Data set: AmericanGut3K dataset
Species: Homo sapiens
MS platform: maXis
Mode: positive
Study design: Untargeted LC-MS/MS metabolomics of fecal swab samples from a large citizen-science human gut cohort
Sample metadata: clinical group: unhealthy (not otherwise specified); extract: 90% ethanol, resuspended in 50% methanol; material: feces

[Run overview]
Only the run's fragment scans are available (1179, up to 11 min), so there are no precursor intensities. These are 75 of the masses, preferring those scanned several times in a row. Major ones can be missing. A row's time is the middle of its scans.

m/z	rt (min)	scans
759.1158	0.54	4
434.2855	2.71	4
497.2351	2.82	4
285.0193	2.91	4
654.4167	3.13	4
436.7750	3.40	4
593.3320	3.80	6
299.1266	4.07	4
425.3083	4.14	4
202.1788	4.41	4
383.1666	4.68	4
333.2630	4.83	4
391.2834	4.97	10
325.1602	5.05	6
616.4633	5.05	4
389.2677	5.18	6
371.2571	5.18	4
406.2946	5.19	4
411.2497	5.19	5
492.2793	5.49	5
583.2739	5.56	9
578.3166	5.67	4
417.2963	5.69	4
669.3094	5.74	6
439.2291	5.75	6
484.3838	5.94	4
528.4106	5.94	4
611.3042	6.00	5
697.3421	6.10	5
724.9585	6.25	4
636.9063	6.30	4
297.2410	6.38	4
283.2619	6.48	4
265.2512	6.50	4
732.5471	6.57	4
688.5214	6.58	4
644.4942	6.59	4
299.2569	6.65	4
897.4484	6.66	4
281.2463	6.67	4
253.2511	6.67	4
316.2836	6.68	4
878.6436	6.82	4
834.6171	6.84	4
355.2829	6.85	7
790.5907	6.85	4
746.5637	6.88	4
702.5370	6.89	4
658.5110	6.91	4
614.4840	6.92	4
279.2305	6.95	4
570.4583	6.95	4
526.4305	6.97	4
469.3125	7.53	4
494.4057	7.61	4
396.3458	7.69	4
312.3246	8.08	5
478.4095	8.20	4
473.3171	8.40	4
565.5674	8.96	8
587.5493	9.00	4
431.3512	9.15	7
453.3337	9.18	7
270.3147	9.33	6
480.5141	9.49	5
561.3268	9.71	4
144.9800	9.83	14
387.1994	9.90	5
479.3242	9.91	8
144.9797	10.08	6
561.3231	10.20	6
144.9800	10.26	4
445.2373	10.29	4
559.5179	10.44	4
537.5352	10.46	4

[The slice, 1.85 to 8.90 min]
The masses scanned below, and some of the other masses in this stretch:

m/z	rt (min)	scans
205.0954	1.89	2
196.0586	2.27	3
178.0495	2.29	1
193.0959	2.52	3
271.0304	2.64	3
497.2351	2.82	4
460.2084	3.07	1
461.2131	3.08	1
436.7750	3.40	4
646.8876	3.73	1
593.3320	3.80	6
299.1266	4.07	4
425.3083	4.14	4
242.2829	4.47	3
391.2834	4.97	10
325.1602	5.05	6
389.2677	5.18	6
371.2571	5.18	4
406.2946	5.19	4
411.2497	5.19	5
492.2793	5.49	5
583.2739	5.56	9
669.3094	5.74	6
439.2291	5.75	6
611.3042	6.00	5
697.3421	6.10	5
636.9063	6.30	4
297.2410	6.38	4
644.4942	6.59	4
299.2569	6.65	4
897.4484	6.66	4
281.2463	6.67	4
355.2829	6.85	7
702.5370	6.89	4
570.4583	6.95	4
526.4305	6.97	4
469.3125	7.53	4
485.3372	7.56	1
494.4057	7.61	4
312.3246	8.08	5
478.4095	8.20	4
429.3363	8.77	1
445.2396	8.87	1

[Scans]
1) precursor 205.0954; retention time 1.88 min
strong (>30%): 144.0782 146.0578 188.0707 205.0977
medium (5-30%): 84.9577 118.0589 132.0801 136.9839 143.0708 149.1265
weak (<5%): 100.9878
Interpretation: C11H12N2O2, seen as [M+H]+; assigned to Tryptophan, NC(Cc1c[nH]c2ccccc12)C(=O)O. (p = 0.90). Class: Indoles and derivatives.
Peaks: 132.0801: C9H10N+ (*Cc1c[nH]c2ccccc12) | 188.0707: C11H10NO2+ loss of NH3 | 205.0977: precursor
Structure candidates for C11H12N2O2 [M+H]+, most likely first: Tryptophan, NC(Cc1c[nH]c2ccccc12)C(=O)O 90% | something else 10%

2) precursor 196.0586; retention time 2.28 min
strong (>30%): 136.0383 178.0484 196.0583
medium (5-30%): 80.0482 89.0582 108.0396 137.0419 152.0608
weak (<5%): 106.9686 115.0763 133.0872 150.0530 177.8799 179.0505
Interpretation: Precursor loses H2O to 178.0484, C2H4O2 to 136.0383. No confident formula. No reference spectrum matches.

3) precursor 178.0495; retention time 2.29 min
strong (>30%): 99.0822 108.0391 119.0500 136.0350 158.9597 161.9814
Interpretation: Tentative composition C9H8NO3+.

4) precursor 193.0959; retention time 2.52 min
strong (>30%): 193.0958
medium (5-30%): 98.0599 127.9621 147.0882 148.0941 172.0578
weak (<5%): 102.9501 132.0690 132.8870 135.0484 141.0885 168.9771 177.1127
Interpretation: The ion is C10H13N2O2+. A better scan would help confirm this.

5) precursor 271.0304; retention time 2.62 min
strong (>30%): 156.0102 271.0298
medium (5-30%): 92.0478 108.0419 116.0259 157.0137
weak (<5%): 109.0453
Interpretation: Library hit: sulfamethizole; C9H10N4O2S2; [M+H]+; Cc1nnc(NS(=O)(=O)c2ccc(N)cc2)s1. Belongs to Benzene and substituted derivatives.
Peaks: 108.0419: C4H4N4+• | 156.0102: C6H6NO2S+ (*S(=O)(=O)c1ccc(N)cc1) | 271.0298: precursor

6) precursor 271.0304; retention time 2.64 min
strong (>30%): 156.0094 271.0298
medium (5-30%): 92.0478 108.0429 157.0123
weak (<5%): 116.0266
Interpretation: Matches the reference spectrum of sulfamethizole. Formula C9H10N4O2S2, ion [M+H]+, structure Cc1nnc(NS(=O)(=O)c2ccc(N)cc2)s1. Compound class: Benzenoids > Benzene and substituted derivatives.
Peaks: 108.0429: C4H4N4+• | 116.0266: C3H6N3S+ loss of C6H5NO2S | 156.0094: C4H4N4OS+• | 271.0298: precursor

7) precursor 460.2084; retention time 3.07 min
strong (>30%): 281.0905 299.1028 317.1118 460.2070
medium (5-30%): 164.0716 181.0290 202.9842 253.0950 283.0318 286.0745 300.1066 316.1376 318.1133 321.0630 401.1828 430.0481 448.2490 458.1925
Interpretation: Tentative composition C23H30N3O7+. A better scan would help confirm this. (p = 0.72).
Peaks: 253.0950: C15H13N2O2+ | 281.0905: C16H13N2O3+ loss of C7H17NO4 | 299.1028: C16H15N2O4+ loss of C7H15NO3 | 316.1376: C14H22NO7+ loss of C9H8N2 | 317.1118: C16H17N2O5+ loss of C7H13NO2 | 460.2070: precursor

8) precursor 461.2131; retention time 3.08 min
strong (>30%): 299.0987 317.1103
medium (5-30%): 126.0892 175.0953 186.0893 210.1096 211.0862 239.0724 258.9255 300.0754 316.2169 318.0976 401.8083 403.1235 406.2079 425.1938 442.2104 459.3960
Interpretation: No confident formula. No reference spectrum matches.

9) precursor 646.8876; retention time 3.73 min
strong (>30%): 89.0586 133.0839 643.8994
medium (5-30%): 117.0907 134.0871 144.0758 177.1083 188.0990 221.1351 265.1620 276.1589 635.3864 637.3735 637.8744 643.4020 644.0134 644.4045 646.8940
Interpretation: By mass alone: 144.0758 C5H10N3O2+, 89.0586 C4H9O2+. Commonly read as 89.0586 (polyethylene glycol unit), though other structures fit. No confident formula. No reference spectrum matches.

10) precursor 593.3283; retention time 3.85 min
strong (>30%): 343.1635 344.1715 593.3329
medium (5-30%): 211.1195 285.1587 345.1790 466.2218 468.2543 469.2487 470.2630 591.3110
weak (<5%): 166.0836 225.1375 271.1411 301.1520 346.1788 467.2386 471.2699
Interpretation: C33H45N4O6+; most likely C33H44N4O6 as [M+H]+. No structure assigned. (p = 0.85). Class: Tetrapyrroles and derivatives.
Peaks: 211.1195: C9H15N4O2+ | 225.1375: C15H17N2+ | 285.1587: C17H21N2O2+ | 343.1635: C19H23N2O4+ | 344.1715: C19H24N2O4+• | 345.1790: C19H25N2O4+ | 466.2218: C27H32NO6+ loss of C6H13N3 | 468.2543: C31H34NO3+ | 469.2487: C30H33N2O3+ | 470.2630: C26H36N3O5+ loss of C7H9NO | 593.3329: precursor
Structure candidates for C33H44N4O6 [M+H]+, most likely first: CCC1=C(C)C(=O)NC1CC1=NC(=Cc2[nH]c(CC3NC(=O)C(CC)C3C)c(C)c2CCC(=O)O)C(CCC(=O)O)=C1C (in silico) 12% | CCC=C(C)C(Cc1[nH]c(C=C2N=C(CC3NC(=O)C(C)=C3CC)C(C)=C2CCC(=O)O)c(CCC(=O)O)c1C)NC=O 4% | something else 84%

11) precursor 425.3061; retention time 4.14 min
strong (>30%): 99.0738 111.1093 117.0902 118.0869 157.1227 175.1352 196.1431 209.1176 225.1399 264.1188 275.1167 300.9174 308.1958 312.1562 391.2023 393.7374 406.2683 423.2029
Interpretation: By mass alone: 157.1227 C9H17O2+, 118.0869 C5H12NO2+. No confident formula. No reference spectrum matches.

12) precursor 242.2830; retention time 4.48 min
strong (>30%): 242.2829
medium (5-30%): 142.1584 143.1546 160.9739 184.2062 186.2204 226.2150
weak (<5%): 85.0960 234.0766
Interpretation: The ion is C16H36N+. (p = 1.00). Class: Organonitrogen compounds.
Peaks: 142.1584: C9H20N+ loss of C7H16 | 184.2062: C12H26N+ loss of C4H10 | 186.2204: C12H28N+ loss of C4H8 | 242.2829: precursor

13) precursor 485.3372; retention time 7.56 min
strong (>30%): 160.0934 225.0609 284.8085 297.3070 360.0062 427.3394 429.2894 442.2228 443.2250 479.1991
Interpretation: Tentative composition C29H45N2O4+.

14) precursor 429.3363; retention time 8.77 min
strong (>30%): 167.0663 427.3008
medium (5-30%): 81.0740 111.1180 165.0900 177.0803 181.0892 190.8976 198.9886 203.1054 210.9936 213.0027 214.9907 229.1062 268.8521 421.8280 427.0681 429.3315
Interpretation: Tentative composition C28H45O3+. Much of the strong signal is not assigned to this ion.

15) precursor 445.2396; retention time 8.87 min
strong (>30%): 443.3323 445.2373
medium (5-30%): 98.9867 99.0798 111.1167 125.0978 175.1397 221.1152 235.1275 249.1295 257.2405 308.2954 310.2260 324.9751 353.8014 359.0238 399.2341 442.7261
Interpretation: Precursor loses CH2O2 to 399.2341. By mass alone: 111.1167 C8H15+. No confident formula. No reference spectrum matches.

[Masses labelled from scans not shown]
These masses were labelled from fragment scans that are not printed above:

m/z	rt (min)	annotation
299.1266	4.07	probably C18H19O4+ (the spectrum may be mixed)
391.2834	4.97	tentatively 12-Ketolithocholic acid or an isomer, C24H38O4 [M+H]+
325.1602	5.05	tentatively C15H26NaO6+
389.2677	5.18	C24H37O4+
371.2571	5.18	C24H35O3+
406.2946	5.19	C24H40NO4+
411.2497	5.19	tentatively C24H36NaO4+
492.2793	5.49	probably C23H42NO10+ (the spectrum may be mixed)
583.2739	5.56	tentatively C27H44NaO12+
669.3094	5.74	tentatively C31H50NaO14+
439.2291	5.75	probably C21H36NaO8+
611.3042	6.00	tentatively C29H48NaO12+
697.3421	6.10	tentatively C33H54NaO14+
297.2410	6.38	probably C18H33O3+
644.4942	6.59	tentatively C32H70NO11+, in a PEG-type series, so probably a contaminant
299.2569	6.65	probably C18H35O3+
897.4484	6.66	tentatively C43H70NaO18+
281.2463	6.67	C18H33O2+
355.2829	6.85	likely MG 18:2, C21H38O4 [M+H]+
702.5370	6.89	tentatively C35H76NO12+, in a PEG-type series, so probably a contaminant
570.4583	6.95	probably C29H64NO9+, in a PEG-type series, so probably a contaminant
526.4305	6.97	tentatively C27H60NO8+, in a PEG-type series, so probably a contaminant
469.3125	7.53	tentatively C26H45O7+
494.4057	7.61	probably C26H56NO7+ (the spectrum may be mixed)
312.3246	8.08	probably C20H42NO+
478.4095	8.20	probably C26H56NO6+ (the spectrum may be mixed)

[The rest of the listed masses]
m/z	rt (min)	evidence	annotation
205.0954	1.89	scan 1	Tryptophan, C11H12N2O2 [M+H]+
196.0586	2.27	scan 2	unknown
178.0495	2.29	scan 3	tentatively C9H8NO3+
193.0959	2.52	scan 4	probably C10H13N2O2+
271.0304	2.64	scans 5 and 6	putatively sulfamethizole, C9H10N4O2S2 [M+H]+, often an added standard
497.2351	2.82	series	probably a PEG-type polymer or detergent, one of a series with steps of C2H4O
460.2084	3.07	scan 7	tentatively C23H30N3O7+
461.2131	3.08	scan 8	unknown
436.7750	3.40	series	probably a PEG-type polymer or detergent, one of a series with steps of C2H4O
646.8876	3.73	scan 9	unknown
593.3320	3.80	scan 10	probably C33H44N4O6 [M+H]+
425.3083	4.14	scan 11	unknown
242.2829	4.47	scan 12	C16H36N+
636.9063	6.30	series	probably a PEG-type polymer or detergent, one of a series with steps of C2H4O
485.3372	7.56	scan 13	tentatively C29H45N2O4+
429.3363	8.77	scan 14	tentatively C28H45O3+ (the spectrum may be mixed)
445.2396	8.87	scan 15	unknown